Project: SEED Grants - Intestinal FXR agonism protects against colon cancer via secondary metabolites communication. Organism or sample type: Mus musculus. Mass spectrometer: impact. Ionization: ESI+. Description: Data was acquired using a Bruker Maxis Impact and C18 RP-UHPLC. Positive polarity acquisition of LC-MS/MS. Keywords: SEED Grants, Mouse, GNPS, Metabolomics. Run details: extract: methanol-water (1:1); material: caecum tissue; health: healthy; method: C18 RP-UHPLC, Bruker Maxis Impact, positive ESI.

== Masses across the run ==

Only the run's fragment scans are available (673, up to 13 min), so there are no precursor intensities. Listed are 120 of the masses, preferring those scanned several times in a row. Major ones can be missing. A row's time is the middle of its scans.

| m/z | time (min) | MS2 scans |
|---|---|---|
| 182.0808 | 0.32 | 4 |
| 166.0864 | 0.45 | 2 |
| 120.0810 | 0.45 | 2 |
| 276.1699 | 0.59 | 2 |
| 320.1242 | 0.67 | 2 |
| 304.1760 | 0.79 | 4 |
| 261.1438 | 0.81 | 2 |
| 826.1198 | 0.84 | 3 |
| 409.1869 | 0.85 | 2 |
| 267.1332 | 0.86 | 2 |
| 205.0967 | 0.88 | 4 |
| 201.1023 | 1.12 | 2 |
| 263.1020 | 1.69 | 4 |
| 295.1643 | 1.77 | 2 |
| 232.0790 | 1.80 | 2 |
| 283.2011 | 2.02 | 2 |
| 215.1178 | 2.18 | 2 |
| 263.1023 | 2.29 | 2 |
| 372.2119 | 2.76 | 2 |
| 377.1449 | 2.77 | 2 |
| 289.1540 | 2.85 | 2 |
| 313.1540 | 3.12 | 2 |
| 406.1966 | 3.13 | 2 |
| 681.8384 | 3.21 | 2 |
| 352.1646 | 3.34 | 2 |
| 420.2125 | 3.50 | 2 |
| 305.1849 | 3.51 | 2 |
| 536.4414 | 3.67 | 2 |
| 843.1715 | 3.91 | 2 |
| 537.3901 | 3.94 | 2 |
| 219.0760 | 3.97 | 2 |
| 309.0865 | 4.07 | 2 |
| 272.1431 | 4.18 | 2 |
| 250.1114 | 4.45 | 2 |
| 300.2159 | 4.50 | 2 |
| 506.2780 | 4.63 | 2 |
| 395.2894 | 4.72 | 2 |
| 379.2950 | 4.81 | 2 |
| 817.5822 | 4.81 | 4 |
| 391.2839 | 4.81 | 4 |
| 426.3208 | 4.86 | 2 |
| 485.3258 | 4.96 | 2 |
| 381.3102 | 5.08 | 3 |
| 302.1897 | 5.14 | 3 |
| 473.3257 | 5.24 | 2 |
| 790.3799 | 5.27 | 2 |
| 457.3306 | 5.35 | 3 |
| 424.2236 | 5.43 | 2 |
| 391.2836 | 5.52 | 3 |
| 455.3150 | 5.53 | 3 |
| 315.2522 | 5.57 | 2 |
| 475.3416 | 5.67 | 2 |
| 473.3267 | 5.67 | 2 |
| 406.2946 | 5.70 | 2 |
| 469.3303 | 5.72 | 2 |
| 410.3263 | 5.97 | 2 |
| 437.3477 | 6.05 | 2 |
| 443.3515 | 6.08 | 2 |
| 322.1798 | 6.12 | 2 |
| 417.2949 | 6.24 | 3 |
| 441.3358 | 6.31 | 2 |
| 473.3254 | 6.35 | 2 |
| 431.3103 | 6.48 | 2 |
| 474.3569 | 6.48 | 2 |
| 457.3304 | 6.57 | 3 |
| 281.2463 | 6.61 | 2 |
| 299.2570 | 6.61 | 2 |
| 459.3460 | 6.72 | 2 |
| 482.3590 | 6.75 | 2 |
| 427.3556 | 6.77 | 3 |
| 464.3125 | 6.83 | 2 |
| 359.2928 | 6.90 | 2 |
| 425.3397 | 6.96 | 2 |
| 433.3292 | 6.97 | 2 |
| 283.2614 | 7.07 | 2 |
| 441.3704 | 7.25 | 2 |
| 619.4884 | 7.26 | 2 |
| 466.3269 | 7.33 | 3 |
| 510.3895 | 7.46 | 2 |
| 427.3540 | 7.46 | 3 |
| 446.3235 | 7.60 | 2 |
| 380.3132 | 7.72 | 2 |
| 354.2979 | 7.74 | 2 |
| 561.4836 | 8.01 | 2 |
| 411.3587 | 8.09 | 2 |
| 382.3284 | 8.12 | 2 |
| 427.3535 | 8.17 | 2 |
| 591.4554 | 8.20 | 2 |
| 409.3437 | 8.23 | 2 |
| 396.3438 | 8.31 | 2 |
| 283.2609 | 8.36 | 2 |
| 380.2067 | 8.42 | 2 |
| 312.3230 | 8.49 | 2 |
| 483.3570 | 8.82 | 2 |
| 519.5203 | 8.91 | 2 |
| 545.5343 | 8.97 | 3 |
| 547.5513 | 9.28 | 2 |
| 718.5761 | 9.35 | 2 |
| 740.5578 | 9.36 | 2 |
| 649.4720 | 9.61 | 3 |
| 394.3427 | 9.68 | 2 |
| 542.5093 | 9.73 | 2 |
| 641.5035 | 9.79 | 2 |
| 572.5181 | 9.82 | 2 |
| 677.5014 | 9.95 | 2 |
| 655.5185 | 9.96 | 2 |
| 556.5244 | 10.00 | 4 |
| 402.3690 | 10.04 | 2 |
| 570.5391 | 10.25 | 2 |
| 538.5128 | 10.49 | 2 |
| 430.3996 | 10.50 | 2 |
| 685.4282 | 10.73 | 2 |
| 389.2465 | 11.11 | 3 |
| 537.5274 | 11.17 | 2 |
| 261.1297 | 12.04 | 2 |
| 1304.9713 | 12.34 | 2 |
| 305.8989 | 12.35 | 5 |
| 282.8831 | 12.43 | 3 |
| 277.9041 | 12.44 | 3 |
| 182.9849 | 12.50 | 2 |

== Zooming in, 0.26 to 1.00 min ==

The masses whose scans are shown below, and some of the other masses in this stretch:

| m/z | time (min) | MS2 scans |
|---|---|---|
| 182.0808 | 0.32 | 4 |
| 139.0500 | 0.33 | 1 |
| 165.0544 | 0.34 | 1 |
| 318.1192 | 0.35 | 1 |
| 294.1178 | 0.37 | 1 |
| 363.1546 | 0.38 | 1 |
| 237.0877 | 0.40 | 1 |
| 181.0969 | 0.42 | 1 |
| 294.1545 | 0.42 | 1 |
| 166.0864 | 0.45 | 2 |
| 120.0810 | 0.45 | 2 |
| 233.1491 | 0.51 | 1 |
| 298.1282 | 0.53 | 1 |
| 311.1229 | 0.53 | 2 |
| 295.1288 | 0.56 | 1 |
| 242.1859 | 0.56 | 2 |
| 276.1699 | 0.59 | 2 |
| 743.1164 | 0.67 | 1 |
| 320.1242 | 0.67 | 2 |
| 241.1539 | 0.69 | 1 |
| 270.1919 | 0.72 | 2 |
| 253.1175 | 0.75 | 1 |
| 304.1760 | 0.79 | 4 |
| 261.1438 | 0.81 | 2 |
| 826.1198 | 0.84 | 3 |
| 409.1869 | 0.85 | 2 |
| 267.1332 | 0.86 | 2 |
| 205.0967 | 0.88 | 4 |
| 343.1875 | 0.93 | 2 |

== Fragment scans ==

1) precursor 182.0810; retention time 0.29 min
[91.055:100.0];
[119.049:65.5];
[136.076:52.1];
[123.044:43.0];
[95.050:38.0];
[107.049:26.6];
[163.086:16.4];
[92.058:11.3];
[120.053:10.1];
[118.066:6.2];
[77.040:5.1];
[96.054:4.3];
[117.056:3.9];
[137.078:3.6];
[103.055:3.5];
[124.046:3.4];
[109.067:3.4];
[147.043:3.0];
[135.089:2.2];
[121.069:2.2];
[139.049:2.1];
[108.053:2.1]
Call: Level 2: Tyrosine | C9H11NO3 | [M+H]+ | NC(Cc1ccc(O)cc1)C(=O)O. Class: Carboxylic acids and derivatives.
Peak formulas, by exact mass:
m/z 91.055 C7H7+ benzyl/tropylium
m/z 95.050 C6H7O+ from *c1ccc(O)cc1
m/z 107.049 C7H7O+ hydroxybenzyl
m/z 119.049 C8H7O+ (loss of CH5NO2)
m/z 123.044 C7H7O2+ (loss of C2H5NO)
m/z 136.076 C8H10NO+ tyrosine immonium

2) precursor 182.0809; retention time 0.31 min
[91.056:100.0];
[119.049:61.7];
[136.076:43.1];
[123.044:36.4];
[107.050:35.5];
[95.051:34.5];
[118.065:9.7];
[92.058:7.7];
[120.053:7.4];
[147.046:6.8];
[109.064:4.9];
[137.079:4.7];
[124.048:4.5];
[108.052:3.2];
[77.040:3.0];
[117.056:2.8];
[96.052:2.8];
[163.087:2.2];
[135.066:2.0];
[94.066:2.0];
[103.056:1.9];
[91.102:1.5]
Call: [M+H]+ of Tyrosine (C9H11NO3); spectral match. NC(Cc1ccc(O)cc1)C(=O)O Isomers are not excluded. Class: Organic acids and derivatives / Carboxylic acids and derivatives.
Peak formulas, by exact mass:
m/z 77.040 C6H5+ phenyl
m/z 94.066 C6H8N+ (loss of C3H4O3)
m/z 107.050 C7H7O+ hydroxybenzyl
m/z 109.064 C7H9O+ from *Cc1ccc(O)cc1
m/z 117.056 C5H9O3+ (loss of C4H3N)
m/z 119.049 C8H7O+ (loss of CH5NO2)
m/z 123.044 C7H7O2+ (loss of C2H5NO)
m/z 136.076 C8H10NO+ tyrosine immonium

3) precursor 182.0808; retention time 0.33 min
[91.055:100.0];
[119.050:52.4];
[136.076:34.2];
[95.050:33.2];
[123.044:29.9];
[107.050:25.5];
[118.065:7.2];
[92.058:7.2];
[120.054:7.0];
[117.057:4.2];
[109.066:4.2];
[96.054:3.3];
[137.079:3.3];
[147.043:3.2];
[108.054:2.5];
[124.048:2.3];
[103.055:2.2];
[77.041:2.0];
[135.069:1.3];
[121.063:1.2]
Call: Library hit: Tyrosine; C9H11NO3; [M+H]+; c1cc(O)ccc1CC(N)C(=O)O. Compound class: Organic acids and derivatives > Carboxylic acids and derivatives.
Peak formulas, by exact mass:
m/z 91.055 C7H7+ benzyl/tropylium
m/z 107.050 C7H7O+ hydroxybenzyl
m/z 109.066 C7H9O+ from *Cc1ccc(O)cc1
m/z 119.050 C8H7O+ (loss of CH5NO2)
m/z 123.044 C7H7O2+ (loss of C2H5NO)
m/z 136.076 C8H10NO+ tyrosine immonium
m/z 147.043 C9H7O2+ (loss of H2O + NH3)

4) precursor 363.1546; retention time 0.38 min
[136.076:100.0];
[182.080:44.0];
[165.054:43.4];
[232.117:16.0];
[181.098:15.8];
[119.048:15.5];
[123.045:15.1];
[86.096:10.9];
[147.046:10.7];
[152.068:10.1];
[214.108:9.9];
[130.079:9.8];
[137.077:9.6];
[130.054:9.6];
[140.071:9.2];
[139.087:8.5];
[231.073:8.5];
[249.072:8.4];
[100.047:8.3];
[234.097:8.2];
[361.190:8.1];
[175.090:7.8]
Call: Elutes with scan 1, and together they fit one molecule, C9H11NO3, as [M+H]+ there and [2M+H]+ here. [2M+H]+ of C9H11NO3, probably Tyrosine, NC(Cc1ccc(O)cc1)C(=O)O. (p = 0.79). Likely class: Carboxylic acids and derivatives. This ion alone may not settle the call.
Peak formulas, by exact mass:
m/z 86.096 C5H12N+
m/z 119.048 C8H7O+
m/z 123.045 C7H7O2+
m/z 136.076 C8H10NO+ tyrosine immonium
m/z 139.087 C7H11N2O+
m/z 140.071 C7H10NO2+
m/z 165.054 C9H9O3+ from *C(Cc1ccc(O)cc1)C(=O)O
m/z 181.098 C9H13N2O2+ (loss of C9H10O4)
m/z 182.080 C9H12NO3+ (loss of C9H11NO3)
m/z 214.108 C10H16NO4+ (loss of C8H7NO2)
m/z 232.117 C10H18NO5+ (loss of C8H5NO)
m/z 234.097 C9H16NO6+ (loss of C9H7N)

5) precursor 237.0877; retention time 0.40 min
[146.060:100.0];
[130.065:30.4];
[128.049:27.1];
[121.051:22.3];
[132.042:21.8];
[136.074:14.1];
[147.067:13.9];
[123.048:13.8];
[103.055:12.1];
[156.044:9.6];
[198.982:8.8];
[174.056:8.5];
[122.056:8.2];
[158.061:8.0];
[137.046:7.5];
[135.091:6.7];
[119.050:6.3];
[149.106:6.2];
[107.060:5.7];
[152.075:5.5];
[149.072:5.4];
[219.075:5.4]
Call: Tentatively Formylkynurenine, NC(CC(=O)c1ccccc1NC=O)C(=O)O (C11H12N2O4, [M+H]+). (p = 0.58).
Ranked candidates for C11H12N2O4 [M+H]+:
Formylkynurenine, NC(CC(=O)c1ccccc1NC=O)C(=O)O, p=58%
other, p=42%
Peak formulas, by exact mass:
m/z 103.055 C8H7+ (loss of C3H6N2O4)
m/z 107.060 C6H7N2+ (loss of C5H6O4)
m/z 119.050 C8H7O+ (loss of C3H6N2O3)
m/z 128.049 C9H6N+ (loss of C2H7NO4)
m/z 130.065 C9H8N+ (loss of C2H5NO4)
m/z 135.091 C8H11N2+ (loss of C3H2O4)
m/z 146.060 C9H8NO+ (loss of C2H5NO3)
m/z 149.072 C8H9N2O+ (loss of C3H4O3)
m/z 149.106 C9H13N2+ (loss of C2O4)
m/z 156.044 C10H6NO+
m/z 158.061 C10H8NO+ (loss of CH5NO3)
m/z 174.056 C10H8NO2+ (loss of CH5NO2)
m/z 219.075 C11H11N2O3+ (loss of H2O)

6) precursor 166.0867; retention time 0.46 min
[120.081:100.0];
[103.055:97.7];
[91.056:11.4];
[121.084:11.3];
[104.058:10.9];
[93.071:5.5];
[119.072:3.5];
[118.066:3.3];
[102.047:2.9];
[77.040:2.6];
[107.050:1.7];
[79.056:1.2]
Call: Level 2: Phenylalanine | C9H11NO2 | [M+H]+ | NC(Cc1ccccc1)C(=O)O. Class: Organic acids and derivatives / Carboxylic acids and derivatives.
Peak formulas, by exact mass:
m/z 93.071 C7H9+ from *Cc1ccccc1
m/z 103.055 C8H7+ (loss of CH5NO2)
m/z 120.081 C8H10N+ phenylalanine immonium

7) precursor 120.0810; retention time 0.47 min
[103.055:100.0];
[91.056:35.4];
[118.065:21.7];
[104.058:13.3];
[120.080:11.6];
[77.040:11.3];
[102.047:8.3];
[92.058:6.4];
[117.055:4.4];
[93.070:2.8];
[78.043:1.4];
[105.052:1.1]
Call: Ion formula C8H10N+; adduct and structure open. (p = 1.00).
Peak formulas, by exact mass:
m/z 91.056 C7H7+ (loss of CH3N)
m/z 103.055 C8H7+ (loss of NH3)
m/z 120.080 precursor

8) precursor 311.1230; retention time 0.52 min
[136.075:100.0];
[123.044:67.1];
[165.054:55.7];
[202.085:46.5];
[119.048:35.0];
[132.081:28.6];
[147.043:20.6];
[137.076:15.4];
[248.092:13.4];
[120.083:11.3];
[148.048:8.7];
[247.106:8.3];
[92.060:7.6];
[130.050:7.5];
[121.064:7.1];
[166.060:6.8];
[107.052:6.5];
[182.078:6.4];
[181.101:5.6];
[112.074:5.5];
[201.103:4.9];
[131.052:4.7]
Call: C14H18N2O6, [M+H]+: Glutamyltyrosine or an isomer (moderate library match). NC(CCC(=O)NC(Cc1ccc(O)cc1)C(=O)O)C(=O)O. (Organic acids and derivatives > Carboxylic acids and derivatives).
Peak formulas, by exact mass:
m/z 119.048 C8H7O+ (loss of C6H12N2O5)
m/z 123.044 C7H7O2+ (loss of C7H12N2O4)
m/z 130.050 C5H8NO3+ (loss of C9H11NO3)
m/z 136.075 C8H10NO+ (loss of C6H9NO5)
m/z 147.043 C9H7O2+ (loss of C5H12N2O4)
m/z 165.054 C9H9O3+ (loss of C5H10N2O3)
m/z 202.085 C12H12NO2+ (loss of C2H7NO4)
m/z 248.092 C13H14NO4+ (loss of CH5NO2)

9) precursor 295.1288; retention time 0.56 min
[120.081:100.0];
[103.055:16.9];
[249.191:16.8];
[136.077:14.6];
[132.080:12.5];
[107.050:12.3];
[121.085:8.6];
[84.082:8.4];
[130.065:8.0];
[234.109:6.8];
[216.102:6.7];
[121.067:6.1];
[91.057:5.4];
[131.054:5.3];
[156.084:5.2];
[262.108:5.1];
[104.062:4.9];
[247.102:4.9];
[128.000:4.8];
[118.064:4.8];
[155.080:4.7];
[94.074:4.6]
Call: Likely formula C14H18N2O5 ([M+H]+, ion C14H19N2O5+). (p = 0.86). Likely class: Carboxylic acids and derivatives.
Peak formulas, by exact mass:
m/z 103.055 C8H7+ (loss of C6H12N2O5)
m/z 107.050 C7H7O+ (loss of C7H12N2O4)
m/z 118.064 C8H8N+ (loss of C6H11NO5)
m/z 120.081 C8H10N+ (loss of C6H9NO5)
m/z 130.065 C9H8N+ (loss of C5H11NO5)
m/z 132.080 C9H10N+ (loss of C5H9NO5)
m/z 155.080 C7H11N2O2+ (loss of C7H8O3)
m/z 216.102 C13H14NO2+ (loss of CH5NO3)

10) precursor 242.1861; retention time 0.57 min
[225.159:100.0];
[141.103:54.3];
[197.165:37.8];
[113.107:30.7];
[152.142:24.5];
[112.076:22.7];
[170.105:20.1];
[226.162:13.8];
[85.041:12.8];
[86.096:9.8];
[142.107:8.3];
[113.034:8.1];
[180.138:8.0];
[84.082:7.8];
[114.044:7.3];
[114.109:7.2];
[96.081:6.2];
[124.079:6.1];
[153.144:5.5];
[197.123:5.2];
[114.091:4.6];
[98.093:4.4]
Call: Likely formula C12H23N3O2 ([M+H]+, ion C12H24N3O2+). (p = 0.83).
Ranked candidates for C12H23N3O2 [M+H]+:
3-(4-aminobutyl)-6-(2-methylpropyl)piperazine-2,5-dione, CC(C)CC1NC(=O)C(CCCCN)NC1=O, p=25%
3-(4-aminobutyl)-6-[(2S)-butan-2-yl]piperazine-2,5-dione, CCC(C)C1NC(=O)C(CCCCN)NC1=O (in silico), p=6%
other, p=69%
Peak formulas, by exact mass:
m/z 84.082 C5H10N+ (loss of C7H14N2O2)
m/z 86.096 C5H12N+ (loss of C7H12N2O2)
m/z 96.081 C6H10N+ (loss of C6H14N2O2)
m/z 112.076 C6H10NO+ (loss of C6H14N2O)
m/z 113.034 C4H5N2O2+ (loss of C8H19N)
m/z 113.107 C6H13N2+ (loss of C6H11NO2)
m/z 114.091 C6H12NO+ (loss of C6H12N2O)
m/z 141.103 C7H13N2O+ (loss of C5H11NO)
m/z 152.142 C10H18N+ (loss of C2H6N2O2)
m/z 180.138 C11H18NO+ (loss of CH6N2O)
m/z 197.165 C11H21N2O+ (loss of CH3NO)
m/z 225.159 C12H21N2O2+ (loss of NH3)

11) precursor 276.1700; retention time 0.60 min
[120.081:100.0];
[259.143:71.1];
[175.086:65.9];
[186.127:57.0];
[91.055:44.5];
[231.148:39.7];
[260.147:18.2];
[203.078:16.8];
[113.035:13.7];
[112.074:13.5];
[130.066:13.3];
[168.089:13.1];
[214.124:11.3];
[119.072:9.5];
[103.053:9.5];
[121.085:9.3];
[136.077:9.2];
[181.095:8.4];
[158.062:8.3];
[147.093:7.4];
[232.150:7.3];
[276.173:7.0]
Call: Ion formula C15H22N3O2+; adduct and structure open. (p = 1.00). Likely class: Carboxylic acids and derivatives.
Ranked candidates for C15H21N3O2 [M+H]+:
3-(4-aminobutyl)-6-benzylpiperazine-2,5-dione, NCCCCC1NC(=O)C(Cc2ccccc2)NC1=O, p=41%
other, p=59%
Peak formulas, by exact mass:
m/z 91.055 C7H7+ (loss of C8H15N3O2)
m/z 103.053 C8H7+ (loss of C7H15N3O2)
m/z 112.074 C6H10NO+ (loss of C9H12N2O)
m/z 113.035 C4H5N2O2+ (loss of C11H17N)
m/z 120.081 C8H10N+ (loss of C7H12N2O2)
m/z 130.066 C9H8N+ (loss of C6H14N2O2)
m/z 136.077 C8H10NO+ (loss of C7H12N2O)
m/z 147.093 C9H11N2+ (loss of C6H11NO2)
m/z 175.086 C10H11N2O+ (loss of C5H11NO)
m/z 186.127 C13H16N+ (loss of C2H6N2O2)
m/z 214.124 C14H16NO+ (loss of CH6N2O)
m/z 231.148 C14H19N2O+ (loss of CH3NO)
m/z 259.143 C15H19N2O2+ (loss of NH3)
m/z 276.173 precursor

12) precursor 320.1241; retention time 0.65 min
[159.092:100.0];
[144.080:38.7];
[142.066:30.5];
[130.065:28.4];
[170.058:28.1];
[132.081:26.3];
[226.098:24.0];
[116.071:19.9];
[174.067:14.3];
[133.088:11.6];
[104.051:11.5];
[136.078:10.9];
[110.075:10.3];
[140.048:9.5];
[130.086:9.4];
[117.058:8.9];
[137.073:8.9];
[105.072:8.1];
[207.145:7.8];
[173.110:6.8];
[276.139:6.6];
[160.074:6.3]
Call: [M+H]+ of C15H17N3O5; a weak lead is Tryptophyl-Aspartate, NC(Cc1c[nH]c2ccccc12)C(=O)NC(CC(=O)O)C(=O)O or something close to it. (p = 0.50). Likely class: Carboxylic acids and derivatives.
Ranked candidates for C15H17N3O5 [M+H]+:
Tryptophyl-Aspartate, NC(Cc1c[nH]c2ccccc12)C(=O)NC(CC(=O)O)C(=O)O, p=40%
CC(NC(=O)C(N)Cc1c[nH]c2ccccc12)(C(=O)O)C(=O)O (in silico), p=5%
other, p=55%
Peak formulas, by exact mass:
m/z 116.071 C5H10NO2+
m/z 130.065 C9H8N+ (loss of C6H10N2O5)
m/z 130.086 C6H12NO2+ (loss of C9H6N2O3)
m/z 132.081 C9H10N+ (loss of C6H8N2O5)
m/z 140.048 C10H6N+ (loss of C5H12N2O5)
m/z 144.080 C10H10N+ (loss of C5H8N2O5)
m/z 159.092 C10H11N2+ (loss of C5H7NO5)
m/z 174.067 C9H8N3O+ (loss of C6H10O4)
m/z 226.098 C13H12N3O+ (loss of C2H6O4)

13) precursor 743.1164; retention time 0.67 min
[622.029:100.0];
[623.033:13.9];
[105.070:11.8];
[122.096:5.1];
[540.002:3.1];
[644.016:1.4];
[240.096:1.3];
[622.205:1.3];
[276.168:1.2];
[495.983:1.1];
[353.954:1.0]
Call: Low-mass fragments fit 122.096 C8H12N+, 105.070 C8H9+.

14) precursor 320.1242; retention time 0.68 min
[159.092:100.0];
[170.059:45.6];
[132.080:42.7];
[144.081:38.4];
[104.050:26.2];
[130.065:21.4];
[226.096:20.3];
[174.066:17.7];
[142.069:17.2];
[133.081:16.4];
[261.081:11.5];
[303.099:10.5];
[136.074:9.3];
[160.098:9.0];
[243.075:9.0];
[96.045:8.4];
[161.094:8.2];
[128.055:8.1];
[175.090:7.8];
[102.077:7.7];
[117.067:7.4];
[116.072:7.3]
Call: [M+H]+ of C15H17N3O5; probably Tryptophyl-Aspartate, NC(Cc1c[nH]c2ccccc12)C(=O)NC(CC(=O)O)C(=O)O or a near isomer. (p = 0.79). Likely class: Carboxylic acids and derivatives.
Peak formulas, by exact mass:
m/z 96.045 C5H6NO+
m/z 104.050 C7H6N+
m/z 116.072 C5H10NO2+
m/z 117.067 C4H9N2O2+
m/z 130.065 C9H8N+ (loss of C6H10N2O5)
m/z 132.080 C9H10N+ (loss of C6H8N2O5)
m/z 136.074 C8H10NO+ (loss of C7H8N2O4)
m/z 144.081 C10H10N+ (loss of C5H8N2O5)
m/z 159.092 C10H11N2+ (loss of C5H7NO5)
m/z 170.059 C11H8NO+ (loss of C4H10N2O4)
m/z 174.066 C9H8N3O+ (loss of C6H10O4)
m/z 226.096 C13H12N3O+ (loss of C2H6O4)
m/z 243.075 C13H11N2O3+ (loss of C2H7NO2)
m/z 303.099 C15H15N2O5+ (loss of NH3)

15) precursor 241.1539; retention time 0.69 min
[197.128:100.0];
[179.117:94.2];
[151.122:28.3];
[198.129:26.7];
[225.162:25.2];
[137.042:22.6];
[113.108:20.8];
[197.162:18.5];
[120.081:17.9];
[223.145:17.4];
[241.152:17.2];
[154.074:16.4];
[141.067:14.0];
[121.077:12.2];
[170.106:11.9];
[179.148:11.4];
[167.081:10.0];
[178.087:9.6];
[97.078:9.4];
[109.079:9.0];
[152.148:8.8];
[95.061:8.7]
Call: Best ion formula, uncertain: C12H21N2O3+. (p = 0.80).
Peak formulas, by exact mass:
m/z 95.061 C5H7N2+ (loss of C7H14O3)
m/z 113.108 C6H13N2+ (loss of C6H8O3)
m/z 120.081 C8H10N+ (loss of C4H11NO3)
m/z 121.077 C7H9N2+ (loss of C5H12O3)
m/z 141.067 C6H9N2O2+ (loss of C6H12O)
m/z 151.122 C9H15N2+ (loss of C3H6O3)
m/z 167.081 C8H11N2O2+ (loss of C4H10O)
m/z 178.087 C10H12NO2+
m/z 179.117 C10H15N2O+ (loss of C2H6O2)
m/z 197.128 C10H17N2O2+ (loss of C2H4O)
m/z 223.145 C12H19N2O2+ (loss of H2O)
m/z 241.152 precursor

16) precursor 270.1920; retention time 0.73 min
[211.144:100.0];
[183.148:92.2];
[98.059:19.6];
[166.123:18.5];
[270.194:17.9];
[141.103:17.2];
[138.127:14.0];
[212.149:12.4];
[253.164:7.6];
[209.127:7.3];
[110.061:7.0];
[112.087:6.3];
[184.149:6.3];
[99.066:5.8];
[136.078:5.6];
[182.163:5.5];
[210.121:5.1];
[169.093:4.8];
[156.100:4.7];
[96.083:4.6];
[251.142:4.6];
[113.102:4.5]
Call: [M+H]+ of C12H23N5O2; a weak lead is cyclo(L-Leu-Arg), CC(C)CC1NC(=O)C(CCCNC(=N)N)NC1=O or something close to it. (p = 0.60). Likely class: Carboxylic acids and derivatives.
Peak formulas, by exact mass:
m/z 98.059 C5H8NO+ (loss of C7H16N4O)
m/z 112.087 C5H10N3+ (loss of C7H14N2O2)
m/z 138.127 C9H16N+ (loss of C3H8N4O2)
m/z 141.103 C7H13N2O+ (loss of C5H11N3O)
m/z 166.123 C10H16NO+ (loss of C2H8N4O)
m/z 183.148 C10H19N2O+ (loss of C2H5N3O)
m/z 211.144 C11H19N2O2+ (loss of CH5N3)
m/z 253.164 C12H21N4O2+ (loss of NH3)
m/z 270.194 precursor

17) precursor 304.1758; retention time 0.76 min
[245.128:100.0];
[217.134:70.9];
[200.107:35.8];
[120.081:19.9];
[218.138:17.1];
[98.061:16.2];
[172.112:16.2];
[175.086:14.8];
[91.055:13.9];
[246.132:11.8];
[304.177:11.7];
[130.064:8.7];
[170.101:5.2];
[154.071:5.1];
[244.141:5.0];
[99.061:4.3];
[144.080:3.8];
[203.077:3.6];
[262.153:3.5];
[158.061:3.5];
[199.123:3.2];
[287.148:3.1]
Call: [M+H]+ of C15H21N5O2; probably N=C(N)NCCCC1NC(=O)C(Cc2ccccc2)NC1=O or a near isomer. (p = 0.78). Likely class: Carboxylic acids and derivatives.
Peak formulas, by exact mass:
m/z 91.055 C7H7+
m/z 98.061 C5H8NO+
m/z 120.081 C8H10N+ (loss of C7H12N4O2)
m/z 130.064 C9H8N+ (loss of C6H14N4O2)
m/z 154.071 C5H8N5O+ (loss of C10H14O)
m/z 172.112 C12H14N+ (loss of C3H8N4O2)
m/z 175.086 C10H11N2O+ (loss of C5H11N3O)
m/z 200.107 C13H14NO+ (loss of C2H8N4O)
m/z 217.134 C13H17N2O+ (loss of C2H5N3O)
m/z 245.128 C14H17N2O2+ (loss of CH5N3)
m/z 304.177 precursor

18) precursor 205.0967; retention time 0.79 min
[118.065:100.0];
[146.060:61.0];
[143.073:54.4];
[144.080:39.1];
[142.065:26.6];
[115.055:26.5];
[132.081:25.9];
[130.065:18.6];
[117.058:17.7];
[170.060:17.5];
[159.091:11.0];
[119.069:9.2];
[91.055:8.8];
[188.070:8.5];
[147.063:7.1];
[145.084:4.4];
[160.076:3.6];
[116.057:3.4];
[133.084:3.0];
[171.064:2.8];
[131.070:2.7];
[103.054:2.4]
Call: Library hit: Tryptophan; C11H12N2O2; [M+H]+; NC(Cc1c[nH]c2ccccc12)C(=O)O. A positional isomer or stereoisomer could give the same spectrum. (Organoheterocyclic compounds > Indoles and derivatives).
Peak formulas, by exact mass:
m/z 91.055 C7H7+ (loss of C4H6N2O2)
m/z 115.055 C9H7+ (loss of C2H6N2O2)
m/z 118.065 C8H8N+ from *c1c[nH]c2ccccc12
m/z 130.065 C9H8N+ indolylmethyl (quinolinium)
m/z 132.081 C9H10N+ from *Cc1c[nH]c2ccccc12
m/z 142.065 C10H8N+ (loss of CH5NO2)
m/z 144.080 C10H10N+ (loss of CH3NO2)
m/z 146.060 C9H8NO+ (loss of C2H5NO)
m/z 159.091 C10H11N2+ tryptophan immonium
m/z 170.060 C11H8NO+ (loss of H2O + NH3)
m/z 188.070 C11H10NO2+ (loss of NH3)

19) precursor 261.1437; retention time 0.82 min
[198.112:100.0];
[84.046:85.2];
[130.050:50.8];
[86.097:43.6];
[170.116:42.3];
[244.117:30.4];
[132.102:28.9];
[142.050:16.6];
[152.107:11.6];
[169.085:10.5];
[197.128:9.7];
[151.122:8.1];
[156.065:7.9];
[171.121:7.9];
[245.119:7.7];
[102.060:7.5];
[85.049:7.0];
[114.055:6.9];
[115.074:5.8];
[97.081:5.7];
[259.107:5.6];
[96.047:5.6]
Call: [M+H]+ of C11H20N2O5; probably gamma-Glutamylleucine, CC(C)CC(NC(=O)CCC(N)C(=O)O)C(=O)O or a near isomer. (p = 0.88). Likely class: Carboxylic acids and derivatives.
Ranked candidates for C11H20N2O5 [M+H]+:
gamma-Glutamylleucine, CC(C)CC(NC(=O)CCC(N)C(=O)O)C(=O)O, p=46%
gamma-Glu-Ile, CCC(C)C(NC(=O)CCC(N)C(=O)O)C(=O)O, p=5%
CC(C)CC(NC(CCC(N)=O)C(=O)O)C(=O)O, p=4%
Glu-Leu, CC(C)CC(NC(=O)C(N)CCC(=O)O)C(=O)O, p=3%
other, p=42%
Peak formulas, by exact mass:
m/z 86.097 C5H12N+ (loss of C6H9NO5)
m/z 114.055 C5H8NO2+ (loss of C6H13NO3)
m/z 130.050 C5H8NO3+ (loss of C6H13NO2)
m/z 132.102 C6H14NO2+ (loss of C5H7NO3)
m/z 142.050 C6H8NO3+ (loss of C5H13NO2)
m/z 151.122 C9H15N2+ (loss of C2H6O5)
m/z 152.107 C9H14NO+ (loss of C2H7NO4)
m/z 156.065 C7H10NO3+ (loss of C4H11NO2)
m/z 169.085 C9H13O3+ (loss of C2H8N2O2)
m/z 170.116 C9H16NO2+ (loss of C2H5NO3)
m/z 197.128 C10H17N2O2+ (loss of CH2O2 + H2O)
m/z 198.112 C10H16NO3+ (loss of CH5NO2)
m/z 244.117 C11H18NO5+ (loss of NH3)

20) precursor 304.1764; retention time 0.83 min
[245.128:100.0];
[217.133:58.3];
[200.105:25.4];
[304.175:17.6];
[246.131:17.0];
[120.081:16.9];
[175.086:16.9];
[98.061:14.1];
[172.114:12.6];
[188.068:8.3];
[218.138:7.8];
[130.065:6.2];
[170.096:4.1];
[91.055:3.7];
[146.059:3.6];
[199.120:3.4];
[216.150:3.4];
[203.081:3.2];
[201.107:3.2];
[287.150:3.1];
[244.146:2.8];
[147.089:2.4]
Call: [M+H]+ of C15H21N5O2; probably N=C(N)NCCCC1NC(=O)C(Cc2ccccc2)NC1=O or a near isomer. (p = 0.79). Likely class: Carboxylic acids and derivatives.
Peak formulas, by exact mass:
m/z 98.061 C5H8NO+
m/z 120.081 C8H10N+ (loss of C7H12N4O2)
m/z 130.065 C9H8N+ (loss of C6H14N4O2)
m/z 170.096 C12H12N+ (loss of C3H10N4O2)
m/z 175.086 C10H11N2O+ (loss of C5H11N3O)
m/z 217.133 C13H17N2O+ (loss of C2H5N3O)
m/z 245.128 C14H17N2O2+ (loss of CH5N3)
m/z 304.175 precursor

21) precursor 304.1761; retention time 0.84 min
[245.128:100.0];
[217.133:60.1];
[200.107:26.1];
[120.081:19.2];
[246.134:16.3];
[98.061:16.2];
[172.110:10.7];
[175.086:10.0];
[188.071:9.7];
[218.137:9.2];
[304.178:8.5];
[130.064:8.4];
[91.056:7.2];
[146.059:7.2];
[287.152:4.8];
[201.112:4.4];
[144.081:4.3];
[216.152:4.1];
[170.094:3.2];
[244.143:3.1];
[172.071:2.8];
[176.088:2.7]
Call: [M+H]+ of C15H21N5O2; probably N=C(N)NCCCC1NC(=O)C(Cc2ccccc2)NC1=O or a near isomer. (p = 0.73). Likely class: Carboxylic acids and derivatives.
Peak formulas, by exact mass:
m/z 120.081 C8H10N+ (loss of C7H12N4O2)
m/z 130.064 C9H8N+ (loss of C6H14N4O2)
m/z 144.081 C10H10N+ (loss of C5H12N4O2)
m/z 146.059 C9H8NO+ (loss of C6H14N4O)
m/z 175.086 C10H11N2O+ (loss of C5H11N3O)
m/z 188.071 C11H10NO2+ (loss of C4H12N4)
m/z 200.107 C13H14NO+ (loss of C2H8N4O)
m/z 217.133 C13H17N2O+ (loss of C2H5N3O)
m/z 245.128 C14H17N2O2+ (loss of CH5N3)
m/z 287.152 C15H19N4O2+ (loss of NH3)
m/z 304.178 precursor

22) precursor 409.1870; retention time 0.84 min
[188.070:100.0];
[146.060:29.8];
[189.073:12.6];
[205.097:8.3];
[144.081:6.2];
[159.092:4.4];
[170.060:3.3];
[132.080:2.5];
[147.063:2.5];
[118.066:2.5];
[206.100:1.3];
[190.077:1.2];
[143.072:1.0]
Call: Ion formula C22H25N4O4+; adduct and structure open. (p = 0.99). Likely class: Indoles and derivatives.
Peak formulas, by exact mass:
m/z 144.081 C10H10N+
m/z 146.060 C9H8NO+
m/z 159.092 C10H11N2+
m/z 188.070 C11H10NO2+
m/z 205.097 C11H13N2O2+

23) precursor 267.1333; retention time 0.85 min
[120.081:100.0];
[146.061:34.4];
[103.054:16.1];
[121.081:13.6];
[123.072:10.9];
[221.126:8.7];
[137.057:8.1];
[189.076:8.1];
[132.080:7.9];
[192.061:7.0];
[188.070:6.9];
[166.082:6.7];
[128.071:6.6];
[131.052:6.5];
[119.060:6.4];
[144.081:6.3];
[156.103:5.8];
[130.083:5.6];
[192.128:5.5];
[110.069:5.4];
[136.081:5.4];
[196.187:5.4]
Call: Likely formula C13H18N2O4 ([M+H]+, ion C13H19N2O4+). (p = 0.76). Likely class: Carboxylic acids and derivatives.
Peak formulas, by exact mass:
m/z 103.054 C8H7+ (loss of C5H12N2O4)
m/z 119.060 C7H7N2+ (loss of C6H12O4)
m/z 120.081 C8H10N+ (loss of C5H9NO4)
m/z 128.071 C6H10NO2+ (loss of C7H9NO2)
m/z 132.080 C9H10N+ (loss of C4H9NO4)
m/z 137.057 C3H9N2O4+ (loss of C10H10)
m/z 144.081 C10H10N+ (loss of C3H9NO4)
m/z 146.061 C9H8NO+ (loss of C4H11NO3)
m/z 156.103 C8H14NO2+ (loss of C5H5NO2)
m/z 188.070 C11H10NO2+

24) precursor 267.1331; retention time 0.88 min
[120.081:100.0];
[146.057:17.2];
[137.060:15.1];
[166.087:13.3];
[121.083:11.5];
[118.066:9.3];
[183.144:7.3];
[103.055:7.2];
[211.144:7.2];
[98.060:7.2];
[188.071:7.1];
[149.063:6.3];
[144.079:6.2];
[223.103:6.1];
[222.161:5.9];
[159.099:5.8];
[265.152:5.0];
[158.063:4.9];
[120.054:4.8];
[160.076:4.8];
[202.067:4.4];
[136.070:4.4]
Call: Likely formula C13H18N2O4 ([M+H]+, ion C13H19N2O4+). (p = 0.71). Likely class: Carboxylic acids and derivatives. A better scan would help confirm this.
Peak formulas, by exact mass:
m/z 98.060 C5H8NO+ (loss of C8H11NO3)
m/z 103.055 C8H7+ (loss of C5H12N2O4)
m/z 118.066 C8H8N+ (loss of C5H11NO4)
m/z 120.081 C8H10N+ (loss of C5H9NO4)
m/z 137.060 C8H9O2+ (loss of C5H10N2O2)
m/z 144.079 C10H10N+ (loss of C3H9NO4)
m/z 160.076 C10H10NO+ (loss of C3H9NO3)
m/z 166.087 C9H12NO2+ (loss of C4H7NO2)
m/z 188.071 C11H10NO2+
m/z 211.144 C11H19N2O2+ (loss of C2O2)

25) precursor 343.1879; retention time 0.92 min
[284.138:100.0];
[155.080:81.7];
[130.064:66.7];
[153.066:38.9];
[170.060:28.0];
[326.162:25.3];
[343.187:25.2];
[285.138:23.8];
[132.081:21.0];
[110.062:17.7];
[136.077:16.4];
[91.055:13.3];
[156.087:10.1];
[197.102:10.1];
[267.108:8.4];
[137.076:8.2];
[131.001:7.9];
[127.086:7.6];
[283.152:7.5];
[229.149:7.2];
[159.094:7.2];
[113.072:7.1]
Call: [M+H]+ of C17H22N6O2; a weak lead is NC(N)=NCCCC1NC(=O)C(Cc2c[nH]c3ccccc23)NC1=O or something close to it. (p = 0.51). Likely class: Indoles and derivatives.
Peak formulas, by exact mass:
m/z 91.055 C7H7+
m/z 113.072 C5H9N2O+
m/z 127.086 C6H11N2O+
m/z 130.064 C9H8N+
m/z 132.081 C9H10N+
m/z 136.077 C8H10NO+
m/z 153.066 C7H9N2O2+ (loss of C10H14N4)
m/z 155.080 C7H11N2O2+ (loss of C10H12N4)
m/z 156.087 C5H10N5O+ (loss of C12H13NO)
m/z 170.060 C11H8NO+ (loss of C6H15N5O)
m/z 197.102 C8H13N4O2+ (loss of C9H10N2)
m/z 284.138 C16H18N3O2+ (loss of CH5N3)
m/z 326.162 C17H20N5O2+ (loss of NH3)
m/z 343.187 precursor

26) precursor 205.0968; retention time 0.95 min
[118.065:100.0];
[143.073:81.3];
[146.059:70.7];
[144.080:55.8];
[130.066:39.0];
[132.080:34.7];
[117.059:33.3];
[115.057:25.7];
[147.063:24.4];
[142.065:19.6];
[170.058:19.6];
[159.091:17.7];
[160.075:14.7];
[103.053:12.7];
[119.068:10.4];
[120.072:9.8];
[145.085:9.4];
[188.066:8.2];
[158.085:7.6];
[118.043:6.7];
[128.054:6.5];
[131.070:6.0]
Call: Formula C11H12N2O2, ion [M+H]+. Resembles Tryptophan (NC(Cc1c[nH]c2ccccc12)C(=O)O) but not peak for peak; possibly an isomer. Belongs to Indoles and derivatives.
Peak formulas, by exact mass:
m/z 118.065 C8H8N+ (loss of C3H5NO2)
m/z 130.066 C9H8N+ (loss of C2H5NO2)
m/z 132.080 C9H10N+ (loss of C2H3NO2)
m/z 142.065 C10H8N+ (loss of CH5NO2)
m/z 144.080 C10H10N+ (loss of CH3NO2)
m/z 146.059 C9H8NO+ (loss of C2H5NO)
m/z 159.091 C10H11N2+ (loss of CH2O2)

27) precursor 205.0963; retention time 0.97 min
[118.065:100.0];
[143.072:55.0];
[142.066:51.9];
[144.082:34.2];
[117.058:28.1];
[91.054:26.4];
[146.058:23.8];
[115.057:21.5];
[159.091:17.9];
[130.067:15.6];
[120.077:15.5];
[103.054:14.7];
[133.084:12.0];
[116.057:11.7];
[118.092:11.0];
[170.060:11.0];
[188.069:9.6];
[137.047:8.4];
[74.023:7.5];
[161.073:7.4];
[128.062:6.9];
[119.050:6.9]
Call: [M+H]+ of C11H12N2O2. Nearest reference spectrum Tryptophan, NC(Cc1c[nH]c2ccccc12)C(=O)O; the fit is partial, so an isomer is as likely. Class: Organoheterocyclic compounds / Indoles and derivatives.
Peak formulas, by exact mass:
m/z 74.023 C2H4NO2+ (loss of C9H9N)
m/z 91.054 C7H7+ (loss of C4H6N2O2)
m/z 103.054 C8H7+ (loss of C3H6N2O2)
m/z 118.065 C8H8N+ (loss of C3H5NO2)
m/z 142.066 C10H8N+ (loss of CH5NO2)
m/z 144.082 C10H10N+ (loss of CH3NO2)
m/z 159.091 C10H11N2+ (loss of CH2O2)
m/z 170.060 C11H8NO+ (loss of H2O + NH3)

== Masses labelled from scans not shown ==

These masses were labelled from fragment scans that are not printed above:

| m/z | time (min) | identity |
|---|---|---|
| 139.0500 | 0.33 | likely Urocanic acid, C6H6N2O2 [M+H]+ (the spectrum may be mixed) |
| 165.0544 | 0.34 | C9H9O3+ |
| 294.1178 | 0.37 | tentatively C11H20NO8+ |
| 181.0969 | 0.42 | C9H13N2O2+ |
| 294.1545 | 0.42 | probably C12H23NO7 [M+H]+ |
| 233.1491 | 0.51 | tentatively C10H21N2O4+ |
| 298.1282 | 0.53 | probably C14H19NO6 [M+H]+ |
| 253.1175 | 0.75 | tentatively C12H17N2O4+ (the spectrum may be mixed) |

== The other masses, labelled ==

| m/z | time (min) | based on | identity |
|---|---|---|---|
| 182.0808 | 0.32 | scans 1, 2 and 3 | putatively Tyrosine, C9H11NO3 [M+H]+ |
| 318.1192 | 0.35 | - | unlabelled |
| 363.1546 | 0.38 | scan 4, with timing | probably [2M+H]+ of the molecule that gives 182.0808 (putatively Tyrosine) |
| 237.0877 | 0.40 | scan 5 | tentatively Formylkynurenine, C11H12N2O4 [M+H]+ |
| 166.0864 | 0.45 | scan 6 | putatively Phenylalanine, C9H11NO2 [M+H]+ |
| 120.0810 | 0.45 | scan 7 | C8H10N+ |
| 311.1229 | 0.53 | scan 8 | tentatively Glutamyltyrosine or an isomer, C14H18N2O6 [M+H]+ |
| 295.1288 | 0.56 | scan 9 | probably C14H18N2O5 [M+H]+ |
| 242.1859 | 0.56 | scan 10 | probably C12H23N3O2 [M+H]+ |
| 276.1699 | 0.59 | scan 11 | C15H22N3O2+ |
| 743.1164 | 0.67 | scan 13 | unlabelled |
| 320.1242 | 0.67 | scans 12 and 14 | likely Tryptophyl-Aspartate or an isomer, C15H17N3O5 [M+H]+ |
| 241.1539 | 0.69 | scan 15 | tentatively C12H21N2O3+ |
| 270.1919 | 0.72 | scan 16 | tentatively cyclo(L-Leu-Arg) or an isomer, C12H23N5O2 [M+H]+ |
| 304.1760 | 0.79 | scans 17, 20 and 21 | likely N=C(N)NCCCC1NC(=O)C(Cc2ccccc2)NC1=O or an isomer, C15H21N5O2 [M+H]+ |
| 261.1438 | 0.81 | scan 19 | likely gamma-Glutamylleucine or an isomer, C11H20N2O5 [M+H]+ |
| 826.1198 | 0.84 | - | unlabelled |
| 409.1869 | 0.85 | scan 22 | C22H25N4O4+ |
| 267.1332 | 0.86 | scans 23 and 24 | probably C13H18N2O4 [M+H]+ |
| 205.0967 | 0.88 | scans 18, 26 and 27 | putatively Tryptophan, C11H12N2O2 [M+H]+ |
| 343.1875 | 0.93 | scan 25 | tentatively NC(N)=NCCCC1NC(=O)C(Cc2c[nH]c3ccccc23)NC1=O or an isomer, C17H22N6O2 [M+H]+ |

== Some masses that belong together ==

- At 0.32 min, 2 masses probably come from one molecule, putatively Tyrosine (C9H11NO3): 182.0808 [M+H]+ and 363.1546 [2M+H]+.